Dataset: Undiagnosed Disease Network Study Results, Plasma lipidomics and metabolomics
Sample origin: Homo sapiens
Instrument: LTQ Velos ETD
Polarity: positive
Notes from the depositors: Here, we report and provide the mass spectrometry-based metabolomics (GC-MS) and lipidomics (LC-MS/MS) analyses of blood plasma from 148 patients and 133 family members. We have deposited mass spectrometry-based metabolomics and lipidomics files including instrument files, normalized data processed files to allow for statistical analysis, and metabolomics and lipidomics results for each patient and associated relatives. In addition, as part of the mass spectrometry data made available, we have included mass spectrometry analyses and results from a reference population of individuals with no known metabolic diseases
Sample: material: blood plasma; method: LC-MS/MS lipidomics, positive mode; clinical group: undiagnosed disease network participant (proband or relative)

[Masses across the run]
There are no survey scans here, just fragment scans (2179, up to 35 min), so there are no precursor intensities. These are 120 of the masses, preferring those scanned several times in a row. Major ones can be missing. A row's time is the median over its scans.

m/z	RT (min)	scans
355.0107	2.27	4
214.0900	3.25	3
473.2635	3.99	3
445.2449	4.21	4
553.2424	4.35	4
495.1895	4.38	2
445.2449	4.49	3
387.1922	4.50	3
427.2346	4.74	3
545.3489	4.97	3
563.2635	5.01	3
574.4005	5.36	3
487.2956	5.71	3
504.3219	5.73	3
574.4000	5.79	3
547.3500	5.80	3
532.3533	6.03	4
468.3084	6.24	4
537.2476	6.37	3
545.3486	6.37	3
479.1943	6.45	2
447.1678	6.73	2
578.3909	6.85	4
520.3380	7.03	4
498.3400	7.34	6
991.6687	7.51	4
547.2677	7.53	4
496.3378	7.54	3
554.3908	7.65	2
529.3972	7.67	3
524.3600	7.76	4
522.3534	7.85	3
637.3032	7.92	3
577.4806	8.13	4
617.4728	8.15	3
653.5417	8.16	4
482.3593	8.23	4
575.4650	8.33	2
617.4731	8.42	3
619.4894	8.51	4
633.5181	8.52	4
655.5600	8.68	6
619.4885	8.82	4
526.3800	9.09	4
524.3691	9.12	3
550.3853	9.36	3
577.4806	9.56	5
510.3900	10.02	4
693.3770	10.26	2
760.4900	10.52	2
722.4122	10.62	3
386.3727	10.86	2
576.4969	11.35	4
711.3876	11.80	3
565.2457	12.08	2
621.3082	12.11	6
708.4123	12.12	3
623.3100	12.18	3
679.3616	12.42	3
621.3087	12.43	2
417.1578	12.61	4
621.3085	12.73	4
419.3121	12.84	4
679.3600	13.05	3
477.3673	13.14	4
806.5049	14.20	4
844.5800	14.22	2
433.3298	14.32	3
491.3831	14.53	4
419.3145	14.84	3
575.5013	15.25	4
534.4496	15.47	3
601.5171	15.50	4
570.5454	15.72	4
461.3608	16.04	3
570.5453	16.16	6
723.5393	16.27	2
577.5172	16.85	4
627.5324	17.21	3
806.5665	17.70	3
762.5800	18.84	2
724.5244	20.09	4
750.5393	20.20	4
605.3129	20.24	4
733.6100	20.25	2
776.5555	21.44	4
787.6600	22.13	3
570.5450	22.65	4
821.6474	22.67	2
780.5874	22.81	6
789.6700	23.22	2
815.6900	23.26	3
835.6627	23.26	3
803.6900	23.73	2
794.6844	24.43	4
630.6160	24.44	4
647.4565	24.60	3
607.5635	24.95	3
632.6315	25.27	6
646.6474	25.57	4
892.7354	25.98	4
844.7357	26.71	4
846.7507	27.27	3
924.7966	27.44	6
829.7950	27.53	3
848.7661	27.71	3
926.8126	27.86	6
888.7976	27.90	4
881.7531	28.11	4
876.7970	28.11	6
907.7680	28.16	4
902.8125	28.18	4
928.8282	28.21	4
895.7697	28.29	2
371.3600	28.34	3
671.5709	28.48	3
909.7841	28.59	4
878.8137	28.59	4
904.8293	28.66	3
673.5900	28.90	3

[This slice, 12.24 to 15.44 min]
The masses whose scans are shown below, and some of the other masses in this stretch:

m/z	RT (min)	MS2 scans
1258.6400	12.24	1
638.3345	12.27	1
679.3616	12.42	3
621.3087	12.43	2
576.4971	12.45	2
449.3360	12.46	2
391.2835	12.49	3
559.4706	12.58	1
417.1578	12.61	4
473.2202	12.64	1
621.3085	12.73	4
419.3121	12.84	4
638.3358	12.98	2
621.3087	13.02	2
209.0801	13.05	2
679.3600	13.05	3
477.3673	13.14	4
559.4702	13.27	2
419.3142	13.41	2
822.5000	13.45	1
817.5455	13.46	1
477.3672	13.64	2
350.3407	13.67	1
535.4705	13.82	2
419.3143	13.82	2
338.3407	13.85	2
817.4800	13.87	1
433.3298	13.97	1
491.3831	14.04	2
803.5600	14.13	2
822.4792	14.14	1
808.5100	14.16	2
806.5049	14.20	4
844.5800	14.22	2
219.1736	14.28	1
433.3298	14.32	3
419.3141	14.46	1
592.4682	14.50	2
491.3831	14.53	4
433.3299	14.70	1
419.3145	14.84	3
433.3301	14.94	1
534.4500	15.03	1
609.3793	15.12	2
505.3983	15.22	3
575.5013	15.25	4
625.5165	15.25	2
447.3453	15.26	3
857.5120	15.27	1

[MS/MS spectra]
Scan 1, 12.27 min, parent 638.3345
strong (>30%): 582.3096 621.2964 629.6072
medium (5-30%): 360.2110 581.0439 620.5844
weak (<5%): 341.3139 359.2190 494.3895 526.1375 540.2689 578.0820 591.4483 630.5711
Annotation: Ion formula C33H54NO7P2+; adduct and structure open. This ion alone may not settle the call.

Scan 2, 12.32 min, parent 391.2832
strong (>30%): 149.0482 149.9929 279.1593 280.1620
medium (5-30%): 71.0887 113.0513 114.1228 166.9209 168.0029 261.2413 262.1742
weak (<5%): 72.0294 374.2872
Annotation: Ion formula probably C24H39O4+. Much of the strong signal is not assigned to this ion.

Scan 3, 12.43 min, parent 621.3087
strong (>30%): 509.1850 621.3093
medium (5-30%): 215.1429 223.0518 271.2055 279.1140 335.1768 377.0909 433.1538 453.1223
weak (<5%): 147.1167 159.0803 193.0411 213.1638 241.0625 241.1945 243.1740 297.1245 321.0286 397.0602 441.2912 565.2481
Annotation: Ion C33H51O7P2+, likely [M+H]+ of C33H50O7P2; structure open. (p = 0.96). Likely class: Benzene and substituted derivatives.
Fragment ions: 621.3093: precursor; 565.2481: C29H43O7P2+ (C4H8 lost); 509.1850: C25H35O7P2+ (C8H16 lost); 453.1223: C21H27O7P2+ (C12H24 lost); 433.1538: C19H31O7P2+ (C14H20 lost); 397.0602: C17H19O7P2+; 377.0909: C15H23O7P2+; 335.1768: C19H28O3P+; 321.0286: C11H15O7P2+; 297.1245: C15H22O4P+; 279.1140: C15H20O3P+; 271.2055: C19H27O+; 243.1740: C17H23O+; 223.0518: C11H12O3P+; 215.1429: C15H19O+; 213.1638: C16H21+; 159.0803: C11H11O+; 147.1167: C11H15+

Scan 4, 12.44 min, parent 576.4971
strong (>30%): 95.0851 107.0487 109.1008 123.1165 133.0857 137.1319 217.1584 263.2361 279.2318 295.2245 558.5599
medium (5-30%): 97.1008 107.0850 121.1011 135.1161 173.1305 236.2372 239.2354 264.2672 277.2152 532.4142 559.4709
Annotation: Ion C36H66NO4+, likely [M+NH4]+ of C36H62O4; structure open. (p = 0.76).
Fragment ions: 559.4709: C36H63O4+ (NH3 lost); 279.2318: C18H31O2+; 277.2152: C18H29O2+; 264.2672: C18H34N+; 263.2361: C18H31O+; 239.2354: C16H31O+; 236.2372: C16H30N+; 217.1584: C15H21O+; 137.1319: C10H17+; 135.1161: C10H15+; 123.1165: C9H15+; 121.1011: C9H13+; 109.1008: C8H13+; 107.0850: C8H11+; 107.0487: C7H7O+; 97.1008: C7H13+; 95.0851: C7H11+

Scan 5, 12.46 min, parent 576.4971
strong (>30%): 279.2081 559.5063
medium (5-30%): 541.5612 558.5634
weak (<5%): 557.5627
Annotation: Ion formula probably C36H66NO4+. A better scan would help confirm this. Much of the strong signal is not assigned to this ion.

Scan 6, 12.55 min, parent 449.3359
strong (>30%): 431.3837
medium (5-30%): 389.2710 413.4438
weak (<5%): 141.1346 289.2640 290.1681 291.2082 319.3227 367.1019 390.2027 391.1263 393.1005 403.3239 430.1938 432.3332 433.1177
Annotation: Ion formula probably C26H45N2O4+. A better scan would help confirm this. Much of the strong signal is not assigned to this ion.

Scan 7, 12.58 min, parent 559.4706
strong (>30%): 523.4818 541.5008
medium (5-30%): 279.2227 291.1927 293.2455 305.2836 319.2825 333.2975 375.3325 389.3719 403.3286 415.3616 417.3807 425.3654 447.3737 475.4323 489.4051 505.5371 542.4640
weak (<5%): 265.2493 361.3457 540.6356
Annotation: Ion formula probably C36H63O4+. A better scan would help confirm this. Much of the strong signal is not assigned to this ion.

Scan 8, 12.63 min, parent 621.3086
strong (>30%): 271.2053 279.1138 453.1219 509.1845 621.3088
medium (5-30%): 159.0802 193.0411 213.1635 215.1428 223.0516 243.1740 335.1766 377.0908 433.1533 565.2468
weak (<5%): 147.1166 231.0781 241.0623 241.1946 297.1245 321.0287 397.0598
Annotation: Ion C33H51O7P2+, likely [M+H]+ of C33H50O7P2; structure open. (p = 0.96). Likely class: Benzene and substituted derivatives.
Fragment ions: 621.3088: precursor; 565.2468: C29H43O7P2+ (C4H8 lost); 509.1845: C25H35O7P2+ (C8H16 lost); 453.1219: C21H27O7P2+ (C12H24 lost); 433.1533: C19H31O7P2+ (C14H20 lost); 397.0598: C17H19O7P2+; 377.0908: C15H23O7P2+; 335.1766: C19H28O3P+; 297.1245: C15H22O4P+; 279.1138: C15H20O3P+; 271.2053: C19H27O+; 243.1740: C17H23O+; 241.1946: C18H25+; 241.0623: C11H14O4P+; 223.0516: C11H12O3P+; 215.1428: C15H19O+; 213.1635: C16H21+; 159.0802: C11H11O+

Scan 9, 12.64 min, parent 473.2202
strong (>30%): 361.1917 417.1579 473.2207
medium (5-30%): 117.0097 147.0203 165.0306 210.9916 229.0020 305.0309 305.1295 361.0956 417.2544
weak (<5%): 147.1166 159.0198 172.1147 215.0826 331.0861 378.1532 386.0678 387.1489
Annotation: Precursor loses C4H8 to 417.1579. Fragments with one fitting formula: 147.1166 C11H15+.

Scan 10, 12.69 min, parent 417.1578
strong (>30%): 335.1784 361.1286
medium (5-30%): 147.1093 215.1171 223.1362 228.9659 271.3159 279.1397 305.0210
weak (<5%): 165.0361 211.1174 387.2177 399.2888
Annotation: Ion formula probably C19H31O6P2+. A better scan would help confirm this. Much of the strong signal is not assigned to this ion.

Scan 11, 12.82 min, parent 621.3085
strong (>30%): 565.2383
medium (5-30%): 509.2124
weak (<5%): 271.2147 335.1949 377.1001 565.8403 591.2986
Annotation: Ion formula C33H51O7P2+; adduct and structure open. A better scan would help confirm this. Much of the strong signal is not assigned to this ion.

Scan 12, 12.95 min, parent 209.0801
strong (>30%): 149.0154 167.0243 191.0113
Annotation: Ion formula probably C11H13O4+. Much of the strong signal is not assigned to this ion.

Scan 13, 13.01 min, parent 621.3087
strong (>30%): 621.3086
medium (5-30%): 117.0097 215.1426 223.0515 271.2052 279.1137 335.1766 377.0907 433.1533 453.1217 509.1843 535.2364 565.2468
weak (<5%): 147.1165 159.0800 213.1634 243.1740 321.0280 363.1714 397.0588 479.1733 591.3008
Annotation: Ion C33H51O7P2+, likely [M+H]+ of C33H50O7P2; structure open. (p = 0.93). Likely class: Benzene and substituted derivatives.
Fragment ions: 621.3086: precursor; 565.2468: C29H43O7P2+ (C4H8 lost); 535.2364: C28H41O6P2+ (C5H10O lost); 509.1843: C25H35O7P2+ (C8H16 lost); 479.1733: C24H33O6P2+ (C9H18O lost); 453.1217: C21H27O7P2+ (C12H24 lost); 433.1533: C19H31O7P2+ (C14H20 lost); 397.0588: C17H19O7P2+; 377.0907: C15H23O7P2+; 363.1714: C20H28O4P+; 335.1766: C19H28O3P+; 321.0280: C11H15O7P2+; 279.1137: C15H20O3P+; 271.2052: C19H27O+; 243.1740: C17H23O+; 223.0515: C11H12O3P+; 215.1426: C15H19O+; 213.1634: C16H21+; 159.0800: C11H11O+; 147.1165: C11H15+

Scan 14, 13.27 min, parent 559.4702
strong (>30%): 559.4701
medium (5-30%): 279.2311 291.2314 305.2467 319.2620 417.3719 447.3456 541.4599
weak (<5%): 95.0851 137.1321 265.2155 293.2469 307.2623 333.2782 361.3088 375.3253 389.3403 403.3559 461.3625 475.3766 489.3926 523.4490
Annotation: Ion formula C36H63O4+; adduct and structure open. (p = 0.96). Likely class: Fatty Acyls.
Fragment ions: 559.4701: precursor; 541.4599: C36H61O3+ (H2O lost); 523.4490: C36H59O2+ (2 H2O lost); 489.3926: C31H53O4+ (C5H10 lost); 475.3766: C30H51O4+ (C6H12 lost); 461.3625: C29H49O4+ (C7H14 lost); 447.3456: C28H47O4+ (C8H16 lost); 417.3719: C28H49O2+ (C8H14O2 lost); 403.3559: C27H47O2+ (C9H16O2 lost); 389.3403: C26H45O2+ (C10H18O2 lost); 375.3253: C25H43O2+ (C11H20O2 lost); 361.3088: C24H41O2+ (C12H22O2 lost); 333.2782: C22H37O2+; 319.2620: C21H35O2+; 307.2623: C20H35O2+; 305.2467: C20H33O2+; 293.2469: C19H33O2+; 291.2314: C19H31O2+; 279.2311: C18H31O2+; 265.2155: C17H29O2+; 137.1321: C10H17+; 95.0851: C7H11+

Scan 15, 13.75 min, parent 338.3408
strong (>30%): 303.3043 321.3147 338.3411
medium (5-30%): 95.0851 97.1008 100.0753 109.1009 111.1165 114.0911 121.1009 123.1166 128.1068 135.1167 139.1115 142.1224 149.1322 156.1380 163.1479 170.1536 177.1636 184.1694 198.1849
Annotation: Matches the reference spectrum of FA 22:1 amide: C22H43NO, ion [M+H]+. The chain is known only by its carbons and double bonds.
Fragment ions: 338.3411: precursor; 321.3147: C22H41O+ (NH3 lost); 303.3043: C22H39+ (H2O + NH3 lost); 198.1849: C12H24NO+ (C10H20 lost); 184.1694: C11H22NO+ (C11H22 lost); 177.1636: C13H21+; 170.1536: C10H20NO+ (C12H24 lost); 163.1479: C12H19+; 156.1380: C9H18NO+ (C13H26 lost); 149.1322: C11H17+; 142.1224: C8H16NO+ (C14H28 lost); 139.1115: C9H15O+ (C13H29N lost); 135.1167: C10H15+; 128.1068: C7H14NO+; 123.1166: C9H15+; 121.1009: C9H13+; 114.0911: C6H12NO+; 111.1165: C8H15+; 109.1009: C8H13+; 97.1008: C7H13+

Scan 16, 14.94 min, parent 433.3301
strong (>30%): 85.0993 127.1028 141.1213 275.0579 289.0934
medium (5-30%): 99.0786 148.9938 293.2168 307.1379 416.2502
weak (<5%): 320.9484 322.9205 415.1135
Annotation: Ion formula probably C27H45O4+. A better scan would help confirm this. Much of the strong signal is not assigned to this ion.

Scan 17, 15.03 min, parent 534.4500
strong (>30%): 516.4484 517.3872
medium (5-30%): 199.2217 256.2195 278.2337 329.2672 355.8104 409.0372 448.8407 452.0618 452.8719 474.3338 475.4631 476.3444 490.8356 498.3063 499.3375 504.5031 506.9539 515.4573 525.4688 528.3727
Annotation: Ion formula probably C33H60NO4+. Much of the strong signal is not assigned to this ion.

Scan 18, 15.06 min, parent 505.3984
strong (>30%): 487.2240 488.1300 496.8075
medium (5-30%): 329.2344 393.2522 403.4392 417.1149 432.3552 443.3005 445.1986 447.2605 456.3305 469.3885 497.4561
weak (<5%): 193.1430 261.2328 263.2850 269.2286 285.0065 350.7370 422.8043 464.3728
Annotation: Ion formula probably C30H53N2O4+. A better scan would help confirm this. Much of the strong signal is not assigned to this ion.

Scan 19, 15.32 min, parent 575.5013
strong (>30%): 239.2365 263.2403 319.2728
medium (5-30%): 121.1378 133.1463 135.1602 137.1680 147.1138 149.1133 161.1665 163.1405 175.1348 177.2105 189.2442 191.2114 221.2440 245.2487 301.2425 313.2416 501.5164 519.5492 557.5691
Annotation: Ion formula probably C37H67O4+.

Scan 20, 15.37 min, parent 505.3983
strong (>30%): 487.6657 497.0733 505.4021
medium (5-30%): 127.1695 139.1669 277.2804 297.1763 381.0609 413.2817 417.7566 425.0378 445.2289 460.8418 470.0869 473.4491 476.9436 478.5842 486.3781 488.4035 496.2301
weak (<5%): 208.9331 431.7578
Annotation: Ion formula probably C30H53N2O4+. A better scan would help confirm this. Much of the strong signal is not assigned to this ion.

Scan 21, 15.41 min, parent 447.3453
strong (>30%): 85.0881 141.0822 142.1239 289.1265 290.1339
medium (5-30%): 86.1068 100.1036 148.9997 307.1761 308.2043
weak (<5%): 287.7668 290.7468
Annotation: Ion formula probably C28H47O4+. A better scan would help confirm this. Much of the strong signal is not assigned to this ion.

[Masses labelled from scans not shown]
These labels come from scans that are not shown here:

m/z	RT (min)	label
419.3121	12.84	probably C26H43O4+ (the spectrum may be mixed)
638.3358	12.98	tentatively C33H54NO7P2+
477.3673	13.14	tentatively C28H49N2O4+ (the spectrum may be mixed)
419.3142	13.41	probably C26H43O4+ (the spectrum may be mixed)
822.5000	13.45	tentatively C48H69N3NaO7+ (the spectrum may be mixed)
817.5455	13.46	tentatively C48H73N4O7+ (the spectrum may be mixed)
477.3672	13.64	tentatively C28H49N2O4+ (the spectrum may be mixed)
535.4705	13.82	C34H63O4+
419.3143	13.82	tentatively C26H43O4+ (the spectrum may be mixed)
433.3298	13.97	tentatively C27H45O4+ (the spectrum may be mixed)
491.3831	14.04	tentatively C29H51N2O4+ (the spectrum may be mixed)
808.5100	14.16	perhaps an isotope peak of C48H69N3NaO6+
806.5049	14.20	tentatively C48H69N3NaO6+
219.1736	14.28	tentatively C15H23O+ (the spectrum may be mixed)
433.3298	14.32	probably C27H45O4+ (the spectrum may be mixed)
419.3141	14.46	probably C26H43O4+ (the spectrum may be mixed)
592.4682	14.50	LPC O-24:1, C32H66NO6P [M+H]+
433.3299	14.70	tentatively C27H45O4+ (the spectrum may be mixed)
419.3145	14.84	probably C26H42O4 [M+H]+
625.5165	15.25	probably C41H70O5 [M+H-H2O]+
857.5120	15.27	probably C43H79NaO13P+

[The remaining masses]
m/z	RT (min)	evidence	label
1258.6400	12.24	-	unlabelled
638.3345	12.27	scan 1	probably C33H54NO7P2+
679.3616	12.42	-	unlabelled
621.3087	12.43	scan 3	probably C33H50O7P2 [M+H]+
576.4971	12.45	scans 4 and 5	probably C36H62O4 [M+NH4]+
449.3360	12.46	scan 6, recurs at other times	tentatively C26H45N2O4+ (the spectrum may be mixed) (perhaps background, or a peak's tail)
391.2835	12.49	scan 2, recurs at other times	tentatively C24H39O4+ (the spectrum may be mixed) (perhaps background, or a peak's tail)
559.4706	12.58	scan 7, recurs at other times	tentatively C36H63O4+ (the spectrum may be mixed) (perhaps background, or a peak's tail)
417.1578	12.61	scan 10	tentatively C19H31O6P2+ (the spectrum may be mixed)
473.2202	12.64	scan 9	unlabelled
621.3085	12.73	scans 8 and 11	probably C33H50O7P2 [M+H]+
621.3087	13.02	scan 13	probably C33H50O7P2 [M+H]+
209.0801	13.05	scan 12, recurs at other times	tentatively C11H13O4+ (the spectrum may be mixed) (perhaps background, or a peak's tail)
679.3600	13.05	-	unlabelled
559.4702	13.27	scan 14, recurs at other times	C36H63O4+ (perhaps background, or a peak's tail)
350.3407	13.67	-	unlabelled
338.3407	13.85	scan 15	putatively FA 22:1 amide, C22H43NO [M+H]+, usually a lab contaminant
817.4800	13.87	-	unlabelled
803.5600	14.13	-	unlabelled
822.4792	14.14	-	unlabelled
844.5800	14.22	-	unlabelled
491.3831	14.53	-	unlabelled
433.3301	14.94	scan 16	tentatively C27H45O4+ (the spectrum may be mixed)
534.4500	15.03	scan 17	tentatively C33H60NO4+ (the spectrum may be mixed)
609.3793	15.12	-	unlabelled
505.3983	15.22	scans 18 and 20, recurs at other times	tentatively C30H53N2O4+ (the spectrum may be mixed) (perhaps background, or a peak's tail)
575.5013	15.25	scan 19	tentatively C37H67O4+
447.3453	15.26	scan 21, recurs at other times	tentatively C28H47O4+ (the spectrum may be mixed) (perhaps background, or a peak's tail)